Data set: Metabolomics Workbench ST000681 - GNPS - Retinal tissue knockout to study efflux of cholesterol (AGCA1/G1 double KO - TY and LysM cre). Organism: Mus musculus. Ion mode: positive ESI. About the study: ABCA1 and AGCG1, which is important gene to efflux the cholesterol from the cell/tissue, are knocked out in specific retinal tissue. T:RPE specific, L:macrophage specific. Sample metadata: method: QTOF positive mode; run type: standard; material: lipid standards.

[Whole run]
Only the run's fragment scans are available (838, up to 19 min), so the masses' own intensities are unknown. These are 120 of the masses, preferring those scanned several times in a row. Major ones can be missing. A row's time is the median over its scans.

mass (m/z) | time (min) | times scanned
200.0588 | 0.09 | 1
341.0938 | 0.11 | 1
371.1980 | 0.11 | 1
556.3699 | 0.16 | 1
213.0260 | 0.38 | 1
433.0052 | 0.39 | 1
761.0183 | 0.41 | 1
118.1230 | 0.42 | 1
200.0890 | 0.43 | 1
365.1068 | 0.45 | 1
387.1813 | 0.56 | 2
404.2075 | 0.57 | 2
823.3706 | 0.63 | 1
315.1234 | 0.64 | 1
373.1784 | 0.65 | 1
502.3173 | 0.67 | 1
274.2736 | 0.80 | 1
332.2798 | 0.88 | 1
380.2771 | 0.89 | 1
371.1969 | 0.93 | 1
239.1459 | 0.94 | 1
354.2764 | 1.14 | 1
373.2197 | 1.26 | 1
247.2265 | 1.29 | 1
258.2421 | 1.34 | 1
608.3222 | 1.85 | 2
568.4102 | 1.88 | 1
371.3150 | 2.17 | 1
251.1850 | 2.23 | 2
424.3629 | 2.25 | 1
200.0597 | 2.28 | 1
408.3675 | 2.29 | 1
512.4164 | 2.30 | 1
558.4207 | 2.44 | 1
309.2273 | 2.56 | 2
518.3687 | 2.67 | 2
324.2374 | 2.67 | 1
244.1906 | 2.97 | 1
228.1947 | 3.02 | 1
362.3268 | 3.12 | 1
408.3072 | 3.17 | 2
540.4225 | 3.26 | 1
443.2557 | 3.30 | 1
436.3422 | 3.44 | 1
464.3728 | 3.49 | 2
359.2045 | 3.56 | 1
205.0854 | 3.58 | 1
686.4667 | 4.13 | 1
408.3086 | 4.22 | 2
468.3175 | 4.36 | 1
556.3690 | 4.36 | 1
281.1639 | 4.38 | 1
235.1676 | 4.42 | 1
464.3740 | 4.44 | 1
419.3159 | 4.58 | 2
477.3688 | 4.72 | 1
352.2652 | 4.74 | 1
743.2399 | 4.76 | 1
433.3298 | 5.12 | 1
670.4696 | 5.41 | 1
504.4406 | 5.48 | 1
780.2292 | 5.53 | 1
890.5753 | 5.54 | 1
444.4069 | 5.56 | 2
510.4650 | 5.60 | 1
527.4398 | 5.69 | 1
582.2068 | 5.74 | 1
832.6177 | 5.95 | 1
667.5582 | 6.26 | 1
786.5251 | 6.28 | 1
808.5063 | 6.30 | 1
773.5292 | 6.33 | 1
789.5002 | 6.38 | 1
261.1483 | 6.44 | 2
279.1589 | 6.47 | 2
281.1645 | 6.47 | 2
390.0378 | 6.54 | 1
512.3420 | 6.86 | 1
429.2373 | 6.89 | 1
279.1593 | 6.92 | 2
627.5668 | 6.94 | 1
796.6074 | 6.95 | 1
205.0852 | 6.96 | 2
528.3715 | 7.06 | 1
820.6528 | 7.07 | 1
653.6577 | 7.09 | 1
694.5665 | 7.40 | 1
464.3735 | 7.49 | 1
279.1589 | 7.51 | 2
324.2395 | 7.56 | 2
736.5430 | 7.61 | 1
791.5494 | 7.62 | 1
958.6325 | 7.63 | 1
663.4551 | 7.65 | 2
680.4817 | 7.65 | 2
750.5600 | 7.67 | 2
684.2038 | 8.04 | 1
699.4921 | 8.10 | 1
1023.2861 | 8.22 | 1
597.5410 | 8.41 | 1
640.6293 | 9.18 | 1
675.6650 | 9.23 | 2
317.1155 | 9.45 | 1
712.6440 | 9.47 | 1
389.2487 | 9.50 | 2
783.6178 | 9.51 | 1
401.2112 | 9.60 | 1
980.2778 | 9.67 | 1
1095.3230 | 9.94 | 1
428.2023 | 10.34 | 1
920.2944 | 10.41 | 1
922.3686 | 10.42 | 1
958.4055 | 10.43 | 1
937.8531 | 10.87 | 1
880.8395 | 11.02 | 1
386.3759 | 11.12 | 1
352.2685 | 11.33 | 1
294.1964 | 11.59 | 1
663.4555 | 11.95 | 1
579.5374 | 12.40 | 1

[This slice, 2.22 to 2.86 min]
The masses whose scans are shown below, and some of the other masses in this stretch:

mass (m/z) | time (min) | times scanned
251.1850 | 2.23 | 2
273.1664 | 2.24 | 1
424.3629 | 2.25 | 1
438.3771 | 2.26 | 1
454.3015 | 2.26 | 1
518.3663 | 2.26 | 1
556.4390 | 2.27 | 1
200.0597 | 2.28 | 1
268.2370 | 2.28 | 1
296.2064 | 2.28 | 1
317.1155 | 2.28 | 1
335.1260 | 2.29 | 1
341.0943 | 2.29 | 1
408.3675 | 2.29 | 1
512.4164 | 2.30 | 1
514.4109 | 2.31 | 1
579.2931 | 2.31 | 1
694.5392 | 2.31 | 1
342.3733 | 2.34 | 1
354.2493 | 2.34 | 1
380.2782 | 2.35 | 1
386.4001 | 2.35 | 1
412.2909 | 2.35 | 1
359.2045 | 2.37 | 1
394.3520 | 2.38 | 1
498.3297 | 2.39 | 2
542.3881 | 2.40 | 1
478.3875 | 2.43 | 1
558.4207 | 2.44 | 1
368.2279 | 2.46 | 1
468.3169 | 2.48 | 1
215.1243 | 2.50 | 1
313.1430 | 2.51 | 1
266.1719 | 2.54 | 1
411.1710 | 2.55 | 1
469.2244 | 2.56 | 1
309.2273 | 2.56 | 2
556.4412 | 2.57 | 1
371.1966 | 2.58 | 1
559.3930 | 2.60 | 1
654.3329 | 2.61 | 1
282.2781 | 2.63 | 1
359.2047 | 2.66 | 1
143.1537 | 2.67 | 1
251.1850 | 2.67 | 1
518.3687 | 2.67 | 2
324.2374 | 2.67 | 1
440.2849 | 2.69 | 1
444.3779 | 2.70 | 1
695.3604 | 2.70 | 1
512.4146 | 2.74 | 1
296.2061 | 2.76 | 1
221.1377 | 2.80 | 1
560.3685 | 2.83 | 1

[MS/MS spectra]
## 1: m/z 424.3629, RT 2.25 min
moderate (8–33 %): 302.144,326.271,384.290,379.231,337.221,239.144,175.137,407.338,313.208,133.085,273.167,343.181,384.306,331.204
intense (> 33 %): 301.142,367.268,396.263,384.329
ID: Tentative composition C22H50NO6+. Much of the strong signal is not assigned to this ion.

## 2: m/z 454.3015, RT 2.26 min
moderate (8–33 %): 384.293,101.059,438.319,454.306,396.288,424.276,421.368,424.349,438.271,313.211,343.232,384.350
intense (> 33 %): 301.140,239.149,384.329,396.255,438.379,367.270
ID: Tentative composition C21H44NO9+. Possibly formed in the source. Much of the strong signal is not assigned to this ion.

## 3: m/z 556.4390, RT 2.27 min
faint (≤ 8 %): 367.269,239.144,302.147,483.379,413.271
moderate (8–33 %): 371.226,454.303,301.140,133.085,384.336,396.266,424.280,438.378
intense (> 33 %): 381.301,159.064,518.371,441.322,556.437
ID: Ranked ion formulas (unconfirmed): C35H58NO4+ 0.13. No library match.

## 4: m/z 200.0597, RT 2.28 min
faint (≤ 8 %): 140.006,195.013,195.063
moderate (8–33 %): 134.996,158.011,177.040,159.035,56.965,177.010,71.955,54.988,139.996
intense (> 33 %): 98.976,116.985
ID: Probably not a sample metabolite as such: calcium adduct ion, CaC7H14NO3+. Estimated probability 0.80.

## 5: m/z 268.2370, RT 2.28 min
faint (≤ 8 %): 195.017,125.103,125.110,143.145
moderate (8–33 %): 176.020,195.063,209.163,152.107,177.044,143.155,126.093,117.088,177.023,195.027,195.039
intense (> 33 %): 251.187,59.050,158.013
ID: Losses from the precursor: C3H9N to 209.163. Fragments with one fitting formula: 143.155 C8H19N2+, 59.050 C3H7O+. No formula scored well. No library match.

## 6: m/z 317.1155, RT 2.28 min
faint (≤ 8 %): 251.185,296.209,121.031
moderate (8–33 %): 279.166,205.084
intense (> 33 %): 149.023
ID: Tentative composition C16H22KO4+. This ion alone may not settle the call. Estimated probability 0.83.
Peak formulas, by exact mass:
- 205.084: C12H13O3+
- 149.023: C8H5O3+

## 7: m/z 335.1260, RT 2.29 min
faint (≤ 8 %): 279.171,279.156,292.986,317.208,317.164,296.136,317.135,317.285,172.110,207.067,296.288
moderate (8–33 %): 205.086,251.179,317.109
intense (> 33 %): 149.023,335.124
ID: [M+Na]+ of C19H20O4; probably Benzyl butyl phthalate, CCCCOC(=O)c1ccccc1C(=O)OCc1ccccc1 or a near isomer. This ion alone may not settle the call. Estimated probability 0.76.
Peak formulas, by exact mass:
- 335.124: precursor
- 205.086: C12H13O3+
- 149.023: C8H5O3+

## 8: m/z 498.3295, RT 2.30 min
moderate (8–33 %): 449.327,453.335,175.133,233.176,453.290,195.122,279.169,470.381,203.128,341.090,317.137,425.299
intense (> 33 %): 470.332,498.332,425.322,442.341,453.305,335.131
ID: Losses from the precursor: CO to 470.332, CH3NO to 453.305. No formula scored well. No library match.

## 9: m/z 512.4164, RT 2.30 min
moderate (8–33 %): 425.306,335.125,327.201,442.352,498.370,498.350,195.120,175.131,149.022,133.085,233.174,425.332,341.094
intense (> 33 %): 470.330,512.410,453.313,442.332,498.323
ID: Tentative composition C26H58NO8+. This scan alone may not settle the call. Much of the strong signal is not assigned to this ion.

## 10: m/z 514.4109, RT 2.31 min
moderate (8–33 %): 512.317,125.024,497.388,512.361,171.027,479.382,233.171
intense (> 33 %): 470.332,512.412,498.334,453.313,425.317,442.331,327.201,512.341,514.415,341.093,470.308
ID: Tentative composition C29H56NO6+. Possibly formed in the source. Much of the strong signal is not assigned to this ion.

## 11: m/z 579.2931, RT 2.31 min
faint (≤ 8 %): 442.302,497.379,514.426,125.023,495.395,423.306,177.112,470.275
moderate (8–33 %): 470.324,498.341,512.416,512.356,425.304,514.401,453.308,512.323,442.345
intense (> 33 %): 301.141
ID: Tentative composition C32H44NaO8+. Much of the strong signal is not assigned to this ion.

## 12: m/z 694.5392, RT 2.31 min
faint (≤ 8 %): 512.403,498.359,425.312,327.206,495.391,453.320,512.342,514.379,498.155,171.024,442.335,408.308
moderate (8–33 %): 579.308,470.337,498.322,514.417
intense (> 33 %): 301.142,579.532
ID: C37H77NO8P+; most likely C37H73O8P as [M+NH4]+. No structure assigned. Estimated probability 0.70.
Peak formulas, by exact mass:
- 512.403: C26H59NO6P+
- 498.322: C23H49NO8P+
- 327.206: C18H32O3P+

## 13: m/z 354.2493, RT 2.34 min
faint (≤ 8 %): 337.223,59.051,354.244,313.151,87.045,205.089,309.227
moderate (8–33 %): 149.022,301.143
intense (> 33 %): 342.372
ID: Tentative composition C16H36NO7+. This scan alone may not settle the call. Much of the strong signal is not assigned to this ion.

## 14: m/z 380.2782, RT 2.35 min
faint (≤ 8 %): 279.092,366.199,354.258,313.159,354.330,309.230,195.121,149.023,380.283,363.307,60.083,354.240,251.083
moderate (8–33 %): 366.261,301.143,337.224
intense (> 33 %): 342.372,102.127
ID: Tentative composition C22H38NO4+. This scan alone may not settle the call. Much of the strong signal is not assigned to this ion.

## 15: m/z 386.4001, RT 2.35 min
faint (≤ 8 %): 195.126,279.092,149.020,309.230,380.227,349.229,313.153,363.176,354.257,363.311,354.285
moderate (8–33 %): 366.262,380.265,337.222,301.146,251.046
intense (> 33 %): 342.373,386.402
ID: Tentative composition C24H52NO2+. This scan alone may not settle the call. Estimated probability 0.72.
Peak formulas, by exact mass:
- 386.402: precursor
- 342.373: C22H48NO+ (loss of C2H4O)
Structure candidates for C24H52NO2 [M]+, most likely first:
- 2-(2-hydroxyethoxy)ethyl-dimethyl-octadecylazanium, CCCCCCCCCCCCCCCCCC[N+](C)(C)CCOCCO: 0.34
- other: 0.66

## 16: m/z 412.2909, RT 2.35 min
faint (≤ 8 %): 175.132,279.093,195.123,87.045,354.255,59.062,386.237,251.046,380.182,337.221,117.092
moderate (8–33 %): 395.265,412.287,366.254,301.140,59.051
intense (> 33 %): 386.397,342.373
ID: Losses from the precursor: NH3 to 395.265. Fragments with one fitting formula: 87.045 C4H7O2+. No formula scored well. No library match.

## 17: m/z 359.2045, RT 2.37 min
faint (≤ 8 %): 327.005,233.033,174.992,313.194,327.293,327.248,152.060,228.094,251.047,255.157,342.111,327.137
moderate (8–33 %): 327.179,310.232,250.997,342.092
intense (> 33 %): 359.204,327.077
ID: Tentative composition C16H32NaO7+. This ion alone may not settle the call.

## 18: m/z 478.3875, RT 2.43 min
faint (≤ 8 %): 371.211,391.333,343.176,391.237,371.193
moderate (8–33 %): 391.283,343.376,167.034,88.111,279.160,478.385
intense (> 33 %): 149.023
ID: Tentative composition C29H52NO4+. Estimated probability 0.83.
Peak formulas, by exact mass:
- 478.385: precursor
- 391.283: C24H39O4+ (loss of C5H13N)
- 279.160: C16H23O4+
- 167.034: C8H7O4+
- 149.023: C8H5O3+
- 88.111: C5H14N+

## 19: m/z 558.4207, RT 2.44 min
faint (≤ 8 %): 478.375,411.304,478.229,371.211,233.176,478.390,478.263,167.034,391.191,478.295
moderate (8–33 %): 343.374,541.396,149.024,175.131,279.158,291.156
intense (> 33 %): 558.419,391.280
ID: Losses from the precursor: NH3 to 541.396. No formula scored well. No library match.

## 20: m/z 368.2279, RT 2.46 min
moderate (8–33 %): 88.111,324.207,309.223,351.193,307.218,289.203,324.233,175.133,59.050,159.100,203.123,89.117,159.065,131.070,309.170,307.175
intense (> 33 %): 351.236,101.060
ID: Fragments with one fitting formula: 88.111 C5H14N+, 59.050 C3H7O+. No formula scored well. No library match.

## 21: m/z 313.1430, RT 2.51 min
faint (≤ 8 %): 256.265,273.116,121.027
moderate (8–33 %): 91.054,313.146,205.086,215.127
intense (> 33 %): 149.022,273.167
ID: [M+H]+ of C19H20O4: Benzyl butyl phthalate, CCCCOC(=O)c1ccccc1C(=O)OCc1ccccc1, or an isomer much like it. Estimated probability 0.90.
Peak formulas, by exact mass:
- 313.146: precursor
- 205.086: C12H13O3+
- 149.022: C8H5O3+
- 91.054: C7H7+
Structure candidates for C19H20O4 [M+H]+, most likely first:
- Benzyl butyl phthalate, CCCCOC(=O)c1ccccc1C(=O)OCc1ccccc1: 0.43
- other: 0.57

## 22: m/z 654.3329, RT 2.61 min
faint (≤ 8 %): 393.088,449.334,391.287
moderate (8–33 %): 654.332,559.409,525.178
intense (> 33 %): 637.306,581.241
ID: Tentatively CC(C)(C)c1ccc(OP2(=O)OCC3(CO2)COP(=O)(Oc2ccc(C(C)(C)C)cc2C(C)(C)C)OC3)c(C(C)(C)C)c1 (C33H50O8P2, [M+NH4]+). Estimated probability 0.63.
Peak formulas, by exact mass:
- 654.332: precursor
- 637.306: C33H51O8P2+ (loss of NH3)
- 581.241: C29H43O8P2+ (loss of C4H11N)
- 525.178: C25H35O8P2+
Structure candidates for C33H50O8P2 [M+NH4]+, most likely first:
- CC(C)(C)c1ccc(OP2(=O)OCC3(CO2)COP(=O)(Oc2ccc(C(C)(C)C)cc2C(C)(C)C)OC3)c(C(C)(C)C)c1: 0.63
- other: 0.37

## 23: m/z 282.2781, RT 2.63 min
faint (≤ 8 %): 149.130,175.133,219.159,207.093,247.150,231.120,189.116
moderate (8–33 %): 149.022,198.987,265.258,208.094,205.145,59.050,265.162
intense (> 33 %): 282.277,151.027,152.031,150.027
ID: Composition C18H36NO+; not identified further. This scan alone may not settle the call. Much of the strong signal is not assigned to this ion.

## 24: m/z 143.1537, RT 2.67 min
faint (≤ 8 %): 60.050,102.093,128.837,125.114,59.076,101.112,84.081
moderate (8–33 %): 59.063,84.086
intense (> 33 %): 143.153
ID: Tentative composition C8H19N2+. This scan alone may not settle the call.

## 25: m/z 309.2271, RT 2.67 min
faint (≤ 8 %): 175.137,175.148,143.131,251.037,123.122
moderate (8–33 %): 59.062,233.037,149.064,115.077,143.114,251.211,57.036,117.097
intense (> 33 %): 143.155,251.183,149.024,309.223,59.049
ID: Fragments with one fitting formula: 143.155 C8H19N2+, 59.049 C3H7O+. No formula scored well. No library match.

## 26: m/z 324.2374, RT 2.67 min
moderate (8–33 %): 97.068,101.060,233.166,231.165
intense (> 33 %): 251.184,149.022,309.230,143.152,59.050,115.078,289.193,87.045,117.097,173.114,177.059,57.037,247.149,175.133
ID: Fragments with one fitting formula: 101.060 C5H9O2+, 87.045 C4H7O2+, 59.050 C3H7O+. No formula scored well. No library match.

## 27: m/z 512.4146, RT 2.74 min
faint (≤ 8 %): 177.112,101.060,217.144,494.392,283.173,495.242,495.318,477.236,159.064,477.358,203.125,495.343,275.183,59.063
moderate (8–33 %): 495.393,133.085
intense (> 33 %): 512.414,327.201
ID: C26H58NO8+; most likely C26H54O8 as [M+NH4]+. No structure assigned. Estimated probability 0.94.
Peak formulas, by exact mass:
- 512.414: precursor
- 327.201: C14H31O8+
- 283.173: C12H27O7+
- 217.144: C11H21O4+
- 177.112: C8H17O4+
- 133.085: C6H13O3+
- 101.060: C5H9O2+
Structure candidates for C26H54O8 [M+NH4]+, most likely first:
- Dodecylheptaglycol, CCCCCCCCCCCCOCCOCCOCCOCCOCCOCCOCCO: 0.13
- CCCCCCCCCCC(C)OCCOCCOCCOCCOCCOCCOCCO (in silico): 0.07
- CCCCCCCC(CCCC)OCCOCCOCCOCCOCCOCCOCCO: 0.06
- other: 0.74

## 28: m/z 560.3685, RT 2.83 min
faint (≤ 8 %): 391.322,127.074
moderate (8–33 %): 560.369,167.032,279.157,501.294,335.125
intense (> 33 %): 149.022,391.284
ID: A weak lead: LPC 19:0, C27H56NO7P, [M+Na]+. This ion alone may not settle the call. Estimated probability 0.55.
Peak formulas, by exact mass:
- 560.369: precursor
- 501.294: C24H47NaO7P+ (loss of C3H9N)
- 391.284: C24H39O4+
- 335.125: C12H25NaO7P+
- 149.022: C8H5O3+

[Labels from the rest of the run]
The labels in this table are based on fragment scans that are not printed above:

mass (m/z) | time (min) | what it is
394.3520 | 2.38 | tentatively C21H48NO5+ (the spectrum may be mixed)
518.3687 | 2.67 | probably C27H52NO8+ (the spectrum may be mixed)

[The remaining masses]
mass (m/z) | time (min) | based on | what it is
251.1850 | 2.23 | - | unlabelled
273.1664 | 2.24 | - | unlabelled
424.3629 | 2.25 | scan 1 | tentatively C22H50NO6+ (the spectrum may be mixed)
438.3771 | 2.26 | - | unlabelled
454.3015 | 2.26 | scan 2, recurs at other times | tentatively C21H44NO9+ (the spectrum may be mixed) (perhaps background, or a peak's tail)
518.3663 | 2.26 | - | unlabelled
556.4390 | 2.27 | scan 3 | unlabelled
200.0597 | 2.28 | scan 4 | probably a calcium adduct ion
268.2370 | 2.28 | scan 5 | unlabelled
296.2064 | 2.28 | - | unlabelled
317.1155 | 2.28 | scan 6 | tentatively C16H22KO4+
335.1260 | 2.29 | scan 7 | likely Benzyl butyl phthalate or an isomer, C19H20O4 [M+Na]+, usually a lab contaminant
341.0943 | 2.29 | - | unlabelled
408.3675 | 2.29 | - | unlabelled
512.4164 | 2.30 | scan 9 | tentatively C26H58NO8+ (the spectrum may be mixed)
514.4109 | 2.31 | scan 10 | tentatively C29H56NO6+ (the spectrum may be mixed)
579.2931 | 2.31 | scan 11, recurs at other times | tentatively C32H44NaO8+ (the spectrum may be mixed) (perhaps background, or a peak's tail)
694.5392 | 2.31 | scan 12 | probably C37H73O8P [M+NH4]+
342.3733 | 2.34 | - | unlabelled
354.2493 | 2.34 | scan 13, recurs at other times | tentatively C16H36NO7+ (the spectrum may be mixed) (perhaps background, or a peak's tail)
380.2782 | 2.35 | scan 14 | tentatively C22H38NO4+ (the spectrum may be mixed)
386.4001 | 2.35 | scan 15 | tentatively C24H52NO2+
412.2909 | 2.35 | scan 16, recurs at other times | unlabelled (perhaps background, or a peak's tail)
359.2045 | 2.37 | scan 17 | tentatively C16H32NaO7+
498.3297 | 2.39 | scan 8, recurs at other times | unlabelled (perhaps background, or a peak's tail)
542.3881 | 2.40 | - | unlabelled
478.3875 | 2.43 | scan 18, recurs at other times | tentatively C29H52NO4+ (perhaps background, or a peak's tail)
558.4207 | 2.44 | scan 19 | unlabelled
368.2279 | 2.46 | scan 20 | unlabelled
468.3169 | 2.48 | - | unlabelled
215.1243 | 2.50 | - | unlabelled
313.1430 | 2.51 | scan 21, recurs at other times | Benzyl butyl phthalate or an isomer, C19H20O4 [M+H]+, usually a lab contaminant (perhaps background, or a peak's tail)
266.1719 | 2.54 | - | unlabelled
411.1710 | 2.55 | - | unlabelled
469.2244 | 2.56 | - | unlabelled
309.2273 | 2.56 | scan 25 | unlabelled
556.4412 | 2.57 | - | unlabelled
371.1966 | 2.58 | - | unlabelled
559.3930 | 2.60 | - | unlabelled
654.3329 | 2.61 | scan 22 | tentatively CC(C)(C)c1ccc(OP2(=O)OCC3(CO2)COP(=O)(Oc2ccc(C(C)(C)C)cc2C(C)(C)C)OC3)c(C(C)(C)C)c1, C33H50O8P2 [M+NH4]+, usually a lab contaminant
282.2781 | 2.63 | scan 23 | probably C18H36NO+ (the spectrum may be mixed)
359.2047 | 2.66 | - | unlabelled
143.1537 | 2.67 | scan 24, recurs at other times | tentatively C8H19N2+ (perhaps background, or a peak's tail)
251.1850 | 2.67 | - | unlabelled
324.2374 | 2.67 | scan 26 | unlabelled
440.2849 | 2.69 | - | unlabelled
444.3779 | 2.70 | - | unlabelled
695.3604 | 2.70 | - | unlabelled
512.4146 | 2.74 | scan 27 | probably C26H54O8 [M+NH4]+
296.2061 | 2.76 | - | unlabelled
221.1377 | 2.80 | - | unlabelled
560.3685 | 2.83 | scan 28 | tentatively LPC 19:0, C27H56NO7P [M+Na]+, often an added standard